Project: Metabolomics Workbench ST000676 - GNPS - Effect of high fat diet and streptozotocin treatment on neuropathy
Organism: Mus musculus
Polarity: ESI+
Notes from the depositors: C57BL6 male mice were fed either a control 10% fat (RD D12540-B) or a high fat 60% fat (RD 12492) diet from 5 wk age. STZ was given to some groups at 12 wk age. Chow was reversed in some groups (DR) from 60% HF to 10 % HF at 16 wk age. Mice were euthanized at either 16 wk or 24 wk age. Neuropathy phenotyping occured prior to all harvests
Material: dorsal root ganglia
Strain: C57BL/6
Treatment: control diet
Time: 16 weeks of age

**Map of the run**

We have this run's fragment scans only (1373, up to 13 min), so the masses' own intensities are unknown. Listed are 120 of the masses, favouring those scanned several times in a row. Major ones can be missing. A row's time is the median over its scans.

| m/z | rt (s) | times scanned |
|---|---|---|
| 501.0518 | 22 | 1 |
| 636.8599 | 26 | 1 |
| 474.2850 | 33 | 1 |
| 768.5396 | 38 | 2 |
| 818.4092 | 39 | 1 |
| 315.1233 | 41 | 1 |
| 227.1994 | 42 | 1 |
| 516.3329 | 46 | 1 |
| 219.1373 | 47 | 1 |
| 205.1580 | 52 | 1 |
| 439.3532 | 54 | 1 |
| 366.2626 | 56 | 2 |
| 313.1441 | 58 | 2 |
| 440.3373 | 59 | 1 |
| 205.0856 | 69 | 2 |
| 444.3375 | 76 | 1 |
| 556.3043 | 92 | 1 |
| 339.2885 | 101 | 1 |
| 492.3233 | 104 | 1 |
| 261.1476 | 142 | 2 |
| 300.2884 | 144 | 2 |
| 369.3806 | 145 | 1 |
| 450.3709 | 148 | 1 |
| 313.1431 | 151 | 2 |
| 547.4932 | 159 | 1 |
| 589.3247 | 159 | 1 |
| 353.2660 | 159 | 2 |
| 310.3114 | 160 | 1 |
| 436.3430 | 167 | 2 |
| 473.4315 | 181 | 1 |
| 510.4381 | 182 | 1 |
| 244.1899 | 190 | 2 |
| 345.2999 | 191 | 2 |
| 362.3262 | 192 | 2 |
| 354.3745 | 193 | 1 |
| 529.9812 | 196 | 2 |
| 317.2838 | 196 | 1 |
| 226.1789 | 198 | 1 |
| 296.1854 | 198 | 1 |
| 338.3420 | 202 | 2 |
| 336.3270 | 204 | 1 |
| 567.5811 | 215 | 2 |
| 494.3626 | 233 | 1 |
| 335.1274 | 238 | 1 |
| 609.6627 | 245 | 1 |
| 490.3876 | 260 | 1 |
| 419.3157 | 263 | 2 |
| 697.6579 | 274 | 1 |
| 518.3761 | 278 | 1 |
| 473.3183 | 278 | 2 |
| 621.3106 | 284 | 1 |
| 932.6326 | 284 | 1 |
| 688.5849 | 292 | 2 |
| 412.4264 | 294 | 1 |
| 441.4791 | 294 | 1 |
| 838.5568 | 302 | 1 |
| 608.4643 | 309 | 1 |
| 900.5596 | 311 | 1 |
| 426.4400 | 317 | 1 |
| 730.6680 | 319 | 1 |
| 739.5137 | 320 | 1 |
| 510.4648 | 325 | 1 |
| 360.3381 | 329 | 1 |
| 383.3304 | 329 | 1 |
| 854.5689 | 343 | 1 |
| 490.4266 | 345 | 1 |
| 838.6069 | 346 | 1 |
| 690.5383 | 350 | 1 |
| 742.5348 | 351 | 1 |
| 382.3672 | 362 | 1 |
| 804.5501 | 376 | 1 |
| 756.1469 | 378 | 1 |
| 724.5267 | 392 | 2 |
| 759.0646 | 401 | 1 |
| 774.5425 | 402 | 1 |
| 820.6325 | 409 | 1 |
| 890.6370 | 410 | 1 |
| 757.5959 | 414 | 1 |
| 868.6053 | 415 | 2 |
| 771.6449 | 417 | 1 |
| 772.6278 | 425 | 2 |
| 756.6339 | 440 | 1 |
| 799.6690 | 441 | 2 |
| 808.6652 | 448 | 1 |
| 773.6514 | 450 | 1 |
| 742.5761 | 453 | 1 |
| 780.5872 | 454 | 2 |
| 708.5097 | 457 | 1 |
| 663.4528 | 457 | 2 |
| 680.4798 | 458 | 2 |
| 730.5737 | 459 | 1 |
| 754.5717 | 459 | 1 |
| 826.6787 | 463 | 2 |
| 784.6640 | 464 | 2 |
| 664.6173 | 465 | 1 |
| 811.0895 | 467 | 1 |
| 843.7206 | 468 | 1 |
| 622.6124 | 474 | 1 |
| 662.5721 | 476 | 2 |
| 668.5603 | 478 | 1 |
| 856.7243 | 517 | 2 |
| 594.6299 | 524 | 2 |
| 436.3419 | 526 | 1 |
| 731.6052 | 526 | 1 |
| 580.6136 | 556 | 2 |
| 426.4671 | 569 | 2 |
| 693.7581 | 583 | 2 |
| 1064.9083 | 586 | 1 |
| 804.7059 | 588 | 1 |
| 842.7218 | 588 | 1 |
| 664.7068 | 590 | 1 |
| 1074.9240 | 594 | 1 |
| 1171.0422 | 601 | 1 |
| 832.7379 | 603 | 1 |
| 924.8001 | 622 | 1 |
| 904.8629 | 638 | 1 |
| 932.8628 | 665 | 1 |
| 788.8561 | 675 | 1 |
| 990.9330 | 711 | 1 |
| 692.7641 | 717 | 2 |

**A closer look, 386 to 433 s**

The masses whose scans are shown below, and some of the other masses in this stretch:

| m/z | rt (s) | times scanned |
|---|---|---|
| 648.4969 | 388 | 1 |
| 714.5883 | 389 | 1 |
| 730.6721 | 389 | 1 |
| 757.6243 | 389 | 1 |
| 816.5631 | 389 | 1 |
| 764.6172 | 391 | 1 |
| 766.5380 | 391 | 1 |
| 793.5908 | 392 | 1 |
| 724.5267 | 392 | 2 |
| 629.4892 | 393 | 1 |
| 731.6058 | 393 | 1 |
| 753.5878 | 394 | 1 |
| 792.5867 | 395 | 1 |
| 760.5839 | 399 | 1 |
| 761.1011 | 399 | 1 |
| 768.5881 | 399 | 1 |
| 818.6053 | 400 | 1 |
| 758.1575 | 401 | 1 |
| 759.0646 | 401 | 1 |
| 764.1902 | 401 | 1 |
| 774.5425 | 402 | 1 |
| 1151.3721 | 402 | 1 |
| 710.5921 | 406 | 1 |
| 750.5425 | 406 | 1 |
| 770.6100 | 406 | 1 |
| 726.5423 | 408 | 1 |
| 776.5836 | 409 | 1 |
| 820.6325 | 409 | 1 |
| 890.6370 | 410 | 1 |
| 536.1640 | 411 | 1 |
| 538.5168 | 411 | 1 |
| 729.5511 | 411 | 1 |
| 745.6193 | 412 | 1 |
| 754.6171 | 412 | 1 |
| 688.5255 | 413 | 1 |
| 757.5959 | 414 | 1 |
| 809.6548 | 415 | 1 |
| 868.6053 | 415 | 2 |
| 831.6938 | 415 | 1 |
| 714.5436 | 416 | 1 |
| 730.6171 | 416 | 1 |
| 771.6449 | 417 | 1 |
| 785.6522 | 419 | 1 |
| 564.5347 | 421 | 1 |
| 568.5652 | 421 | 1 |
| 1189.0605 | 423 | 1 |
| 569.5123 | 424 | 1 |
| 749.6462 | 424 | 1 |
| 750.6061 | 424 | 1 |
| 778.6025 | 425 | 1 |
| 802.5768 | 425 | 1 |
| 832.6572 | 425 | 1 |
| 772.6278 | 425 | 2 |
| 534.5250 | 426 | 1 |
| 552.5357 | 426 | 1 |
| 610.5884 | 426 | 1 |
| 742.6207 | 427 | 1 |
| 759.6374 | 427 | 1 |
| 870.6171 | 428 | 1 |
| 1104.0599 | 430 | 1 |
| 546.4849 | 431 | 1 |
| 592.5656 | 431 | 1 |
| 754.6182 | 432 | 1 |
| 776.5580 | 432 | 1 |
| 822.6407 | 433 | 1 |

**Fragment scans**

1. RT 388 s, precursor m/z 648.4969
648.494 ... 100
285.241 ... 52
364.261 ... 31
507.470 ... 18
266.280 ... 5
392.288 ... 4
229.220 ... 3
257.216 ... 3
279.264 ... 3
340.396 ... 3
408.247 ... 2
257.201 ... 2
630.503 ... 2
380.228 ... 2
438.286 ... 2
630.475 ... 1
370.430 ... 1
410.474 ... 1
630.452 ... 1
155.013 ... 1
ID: C35H71NO7P+; most likely C35H70NO7P as [M+H]+. No structure assigned. This scan alone may not settle the call. (p = 0.90).
Peaks:
648.494 = C35H71NO7P+ precursor
364.261 = C18H39NO4P+
340.396 = C23H50N+
285.241 = C17H33O3+

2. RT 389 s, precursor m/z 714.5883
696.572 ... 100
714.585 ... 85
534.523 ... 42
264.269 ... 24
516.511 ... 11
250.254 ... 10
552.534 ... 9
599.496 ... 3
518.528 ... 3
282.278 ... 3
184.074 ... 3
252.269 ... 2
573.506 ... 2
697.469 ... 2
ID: The ion is C41H80NO8+.

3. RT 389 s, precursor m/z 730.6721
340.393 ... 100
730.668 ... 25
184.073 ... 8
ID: Ranked ion formulas (unconfirmed): C47H88NO4+, score 0.53.

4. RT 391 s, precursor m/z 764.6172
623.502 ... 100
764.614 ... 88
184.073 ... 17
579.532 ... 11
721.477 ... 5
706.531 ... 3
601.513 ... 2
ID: A weak lead: PC O-34:0;O, C42H86NO8P, [M+H]+. (p = 0.62).
Peaks:
764.614 = C42H87NO8P+ precursor
623.502 = C34H72O7P+
579.532 = C37H71O4+
184.073 = C5H15NO4P+

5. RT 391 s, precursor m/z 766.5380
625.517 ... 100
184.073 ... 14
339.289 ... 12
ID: The ion is C43H77NO8P+.

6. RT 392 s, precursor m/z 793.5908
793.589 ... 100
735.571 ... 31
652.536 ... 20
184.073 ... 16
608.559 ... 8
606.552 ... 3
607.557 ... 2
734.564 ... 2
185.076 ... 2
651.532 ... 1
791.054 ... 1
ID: A weak lead: PC O-38:6, C46H82NO7P, [M+H]+. The selected precursor is its M+1 isotope peak. (p = 0.69)

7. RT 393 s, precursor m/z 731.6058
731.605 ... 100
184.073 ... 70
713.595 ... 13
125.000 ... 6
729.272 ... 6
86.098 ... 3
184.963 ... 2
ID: SM 36:1;O2, C41H83N2O6P, [M+H]+; sphingomyelin by its class-specific fragments.
Peaks:
731.605 = C41H84N2O6P+ precursor
713.595 = C41H82N2O5P+
184.073 = C5H15NO4P+
125.000 = C2H6O4P+

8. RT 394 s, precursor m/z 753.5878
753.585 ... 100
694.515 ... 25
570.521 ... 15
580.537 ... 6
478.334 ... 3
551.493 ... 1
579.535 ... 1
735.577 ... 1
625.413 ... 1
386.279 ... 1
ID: Elutes with scan 7, and together they fit one molecule, C41H83N2O6P, as [M+H]+ there and [M+Na]+ here. The ion is then C41H83N2NaO6P+.
Peaks:
753.585 = C41H83N2NaO6P+ precursor
694.515 = C38H74NNaO6P+
570.521 = C36H69NNaO2+

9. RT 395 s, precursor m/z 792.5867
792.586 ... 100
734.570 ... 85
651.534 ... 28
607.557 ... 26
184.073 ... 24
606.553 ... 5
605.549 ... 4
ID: Tentative composition C46H83NO7P+.

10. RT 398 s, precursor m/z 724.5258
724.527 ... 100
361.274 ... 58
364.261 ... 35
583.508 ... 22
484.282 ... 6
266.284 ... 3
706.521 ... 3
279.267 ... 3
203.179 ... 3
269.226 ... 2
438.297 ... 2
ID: A weak lead: PE O-36:5, C41H74NO7P, [M+H]+. (p = 0.59).
Peaks:
724.527 = C41H75NO7P+ precursor
706.521 = C41H73NO6P+
583.508 = C39H67O3+
484.282 = C25H43NO6P+
364.261 = C18H39NO4P+
361.274 = C23H37O3+
279.267 = C19H35O+
266.284 = C18H36N+
203.179 = C15H23+

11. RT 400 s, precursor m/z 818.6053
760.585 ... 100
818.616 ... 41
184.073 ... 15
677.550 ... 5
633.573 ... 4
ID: Tentative composition C48H85NO7P+. This scan alone may not settle the call. Much of the strong signal is not assigned to this ion.

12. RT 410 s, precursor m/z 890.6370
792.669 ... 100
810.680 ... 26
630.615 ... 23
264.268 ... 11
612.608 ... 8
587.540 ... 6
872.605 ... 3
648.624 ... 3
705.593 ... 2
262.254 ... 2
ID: The ion is C48H92NO11S+.

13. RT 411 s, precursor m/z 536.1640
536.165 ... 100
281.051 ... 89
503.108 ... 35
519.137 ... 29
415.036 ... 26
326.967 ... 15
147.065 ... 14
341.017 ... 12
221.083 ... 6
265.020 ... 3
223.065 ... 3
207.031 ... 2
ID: Likely siloxane background ion. (p = 0.95)

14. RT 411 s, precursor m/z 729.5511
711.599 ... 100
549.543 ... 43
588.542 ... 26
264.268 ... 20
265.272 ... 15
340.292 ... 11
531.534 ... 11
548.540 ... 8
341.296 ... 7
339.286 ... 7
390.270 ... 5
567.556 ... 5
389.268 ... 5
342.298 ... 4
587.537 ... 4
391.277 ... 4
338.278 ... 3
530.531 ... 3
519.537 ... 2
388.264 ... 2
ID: Tentative composition C40H78N2O7P+. This ion alone may not settle the call.

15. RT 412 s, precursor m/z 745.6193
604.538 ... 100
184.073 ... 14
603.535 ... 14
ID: Tentative composition C42H86N2O6P+.

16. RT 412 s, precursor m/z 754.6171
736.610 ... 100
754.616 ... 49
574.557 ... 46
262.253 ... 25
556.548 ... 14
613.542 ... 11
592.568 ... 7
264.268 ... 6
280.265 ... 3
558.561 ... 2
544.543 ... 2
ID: A weak lead: HexCer 38:2;O2, C44H83NO8, [M+H]+. (p = 0.65).
Peaks:
754.616 = C44H84NO8+ precursor
736.610 = C44H82NO7+
613.542 = C37H73O6+
592.568 = C38H74NO3+
574.557 = C38H72NO2+
556.548 = C38H70NO+
264.268 = C18H34N+
262.253 = C18H32N+

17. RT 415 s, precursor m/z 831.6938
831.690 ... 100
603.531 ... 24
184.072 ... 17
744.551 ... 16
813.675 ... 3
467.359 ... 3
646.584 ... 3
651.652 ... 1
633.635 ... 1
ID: Tentative composition C47H96N2O7P+.

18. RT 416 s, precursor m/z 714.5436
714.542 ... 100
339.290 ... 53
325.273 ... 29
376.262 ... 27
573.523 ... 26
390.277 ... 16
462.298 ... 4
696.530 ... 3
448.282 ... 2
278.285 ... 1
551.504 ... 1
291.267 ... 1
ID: Tentative composition C40H77NO7P+.
Peaks:
714.542 = C40H77NO7P+ precursor
696.530 = C40H75NO6P+
573.523 = C38H69O3+
462.298 = C23H45NO6P+
390.277 = C20H41NO4P+
339.290 = C21H39O3+
325.273 = C20H37O3+

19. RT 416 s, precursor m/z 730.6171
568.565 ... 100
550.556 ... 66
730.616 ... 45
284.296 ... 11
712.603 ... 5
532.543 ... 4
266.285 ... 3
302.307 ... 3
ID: Probably HexCer 36:0;O2, C42H83NO8, as [M+H]+. (p = 0.81).
Peaks:
730.616 = C42H84NO8+ precursor
568.565 = C36H74NO3+
550.556 = C36H72NO2+
532.543 = C36H70NO+
284.296 = C18H38NO+

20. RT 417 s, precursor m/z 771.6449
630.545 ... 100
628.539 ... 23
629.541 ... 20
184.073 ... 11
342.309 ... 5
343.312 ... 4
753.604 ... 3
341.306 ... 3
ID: A weak lead: HexCer 36:0;O2, C42H83NO8, [M+CH3CN+H]+. This ion alone may not settle the call. (p = 0.56).
Peaks:
343.312 = C23H39N2+

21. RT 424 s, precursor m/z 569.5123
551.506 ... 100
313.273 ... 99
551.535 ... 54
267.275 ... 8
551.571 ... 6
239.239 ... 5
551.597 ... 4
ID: C35H69O5+; most likely C35H68O5 as [M+H]+. No structure assigned. (p = 0.96). Likely class: Glycerolipids.
Peaks:
551.506 = C35H67O4+
313.273 = C19H37O3+

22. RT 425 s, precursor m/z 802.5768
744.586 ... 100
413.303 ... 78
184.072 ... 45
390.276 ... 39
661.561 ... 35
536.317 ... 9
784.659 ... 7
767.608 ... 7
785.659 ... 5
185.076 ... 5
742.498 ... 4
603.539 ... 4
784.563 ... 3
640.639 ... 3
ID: The ion is C47H81NO7P+. (p = 0.98).
Peaks:
390.276 = C20H41NO4P+

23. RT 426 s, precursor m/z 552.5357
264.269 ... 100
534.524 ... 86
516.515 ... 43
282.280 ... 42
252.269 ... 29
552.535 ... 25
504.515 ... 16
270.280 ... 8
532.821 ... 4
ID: Cer 18:1;O2/17:0, C35H69NO3, [M+H]+; ceramide by its class-specific fragments. Double-bond positions are not determined.
Peaks:
552.535 = C35H70NO3+ precursor
534.524 = C35H68NO2+
516.515 = C35H66NO+
504.515 = C34H66NO+
282.280 = C18H36NO+
270.280 = C17H36NO+
264.269 = C18H34N+
252.269 = C17H34N+

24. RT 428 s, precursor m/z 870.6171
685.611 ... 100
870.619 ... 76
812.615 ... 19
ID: A weak lead: PS 42:3, C48H88NO10P, [M+H]+. (p = 0.51).
Peaks:
870.619 = C48H89NO10P+ precursor
812.615 = C46H87NO8P+
685.611 = C45H81O4+

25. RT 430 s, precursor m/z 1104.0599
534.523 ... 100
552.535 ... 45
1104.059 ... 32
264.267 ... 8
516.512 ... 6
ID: Appears at about the same time as scan 23, and together they fit one molecule, C35H69NO3, as [M+H]+ there and [2M+H]+ here. The ion is then C70H139N2O6+.

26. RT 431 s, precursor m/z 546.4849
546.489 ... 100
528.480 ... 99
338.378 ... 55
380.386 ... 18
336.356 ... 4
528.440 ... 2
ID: Ranked ion formulas (unconfirmed): C35H64NO3+, score 0.23.

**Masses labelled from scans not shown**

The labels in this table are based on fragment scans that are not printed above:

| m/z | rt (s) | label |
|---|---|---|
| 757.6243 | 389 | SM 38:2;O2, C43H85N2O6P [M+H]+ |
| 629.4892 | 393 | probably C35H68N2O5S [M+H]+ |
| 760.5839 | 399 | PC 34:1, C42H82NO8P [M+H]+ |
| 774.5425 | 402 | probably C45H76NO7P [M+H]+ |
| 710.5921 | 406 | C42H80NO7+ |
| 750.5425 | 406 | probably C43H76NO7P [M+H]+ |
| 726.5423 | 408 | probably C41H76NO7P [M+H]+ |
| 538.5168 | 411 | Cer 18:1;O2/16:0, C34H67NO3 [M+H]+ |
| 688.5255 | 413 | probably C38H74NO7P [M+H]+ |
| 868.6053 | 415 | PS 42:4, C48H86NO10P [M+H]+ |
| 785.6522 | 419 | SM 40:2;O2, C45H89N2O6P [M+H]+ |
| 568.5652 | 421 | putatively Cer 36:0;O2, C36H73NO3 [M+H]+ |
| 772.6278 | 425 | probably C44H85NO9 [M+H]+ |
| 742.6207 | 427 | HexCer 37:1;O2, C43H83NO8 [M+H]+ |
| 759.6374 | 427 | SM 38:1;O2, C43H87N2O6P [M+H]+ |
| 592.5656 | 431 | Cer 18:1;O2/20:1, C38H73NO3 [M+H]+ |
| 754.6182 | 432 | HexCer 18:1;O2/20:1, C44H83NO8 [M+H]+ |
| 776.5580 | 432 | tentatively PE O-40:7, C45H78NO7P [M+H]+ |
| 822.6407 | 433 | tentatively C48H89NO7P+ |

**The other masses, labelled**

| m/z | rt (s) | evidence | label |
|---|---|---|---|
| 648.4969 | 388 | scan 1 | probably C35H70NO7P [M+H]+ |
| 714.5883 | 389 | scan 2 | probably C41H80NO8+ |
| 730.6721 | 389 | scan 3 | no label |
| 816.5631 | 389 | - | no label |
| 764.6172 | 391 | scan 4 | tentatively PC O-34:0;O, C42H86NO8P [M+H]+ |
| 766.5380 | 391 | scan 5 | probably C43H77NO8P+ |
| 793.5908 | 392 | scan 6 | perhaps an isotope peak of C46H83NO7P+ |
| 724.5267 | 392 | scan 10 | tentatively PE O-36:5, C41H74NO7P [M+H]+ |
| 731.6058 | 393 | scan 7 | SM 36:1;O2, C41H83N2O6P [M+H]+ |
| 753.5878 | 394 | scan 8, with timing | probably [M+Na]+ of the molecule that gives 731.6058 (SM 36:1;O2) |
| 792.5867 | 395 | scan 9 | tentatively C46H83NO7P+ |
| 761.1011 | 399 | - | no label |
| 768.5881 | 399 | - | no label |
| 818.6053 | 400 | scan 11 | tentatively C48H85NO7P+ (the spectrum may be mixed) |
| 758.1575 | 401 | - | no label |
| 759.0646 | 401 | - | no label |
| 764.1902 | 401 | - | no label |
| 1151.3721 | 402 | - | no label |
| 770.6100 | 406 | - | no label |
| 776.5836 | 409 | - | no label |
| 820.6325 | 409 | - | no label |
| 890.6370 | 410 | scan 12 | probably C48H92NO11S+ |
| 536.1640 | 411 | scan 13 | probably a siloxane background ion |
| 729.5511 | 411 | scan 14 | tentatively C40H78N2O7P+ |
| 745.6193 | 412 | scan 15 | tentatively C42H86N2O6P+ |
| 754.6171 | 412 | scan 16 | tentatively HexCer 38:2;O2, C44H83NO8 [M+H]+ |
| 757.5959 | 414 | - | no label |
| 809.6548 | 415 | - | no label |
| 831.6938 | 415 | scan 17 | tentatively C47H96N2O7P+ |
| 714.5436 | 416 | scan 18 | tentatively C40H77NO7P+ |
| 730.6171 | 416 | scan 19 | likely HexCer 36:0;O2, C42H83NO8 [M+H]+ |
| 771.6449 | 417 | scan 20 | tentatively HexCer 36:0;O2, C42H83NO8 [M+CH3CN+H]+ |
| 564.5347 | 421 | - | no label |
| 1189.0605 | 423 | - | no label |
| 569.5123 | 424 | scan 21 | probably C35H68O5 [M+H]+ |
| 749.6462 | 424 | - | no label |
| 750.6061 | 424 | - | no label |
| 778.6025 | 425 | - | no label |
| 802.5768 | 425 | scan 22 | C47H81NO7P+ |
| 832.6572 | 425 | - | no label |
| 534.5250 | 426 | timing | probably [M+H-H2O]+ of the molecule that gives 552.5357 (Cer 18:1;O2/17:0) |
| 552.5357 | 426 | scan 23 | Cer 18:1;O2/17:0, C35H69NO3 [M+H]+ |
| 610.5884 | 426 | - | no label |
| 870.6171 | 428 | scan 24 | tentatively PS 42:3, C48H88NO10P [M+H]+ |
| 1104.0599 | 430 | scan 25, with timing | probably [2M+H]+ of the molecule that gives 552.5357 (Cer 18:1;O2/17:0) |
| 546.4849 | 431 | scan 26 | no label |

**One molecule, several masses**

- At 393 s, 2 masses probably come from one molecule, SM 36:1;O2 (C41H83N2O6P): 731.6058 [M+H]+ and 753.5878 [M+Na]+.
- At 426 s, 3 masses probably come from one molecule, Cer 18:1;O2/17:0 (C35H69NO3): 552.5357 [M+H]+, 534.5250 [M+H-H2O]+ and 1104.0599 [2M+H]+.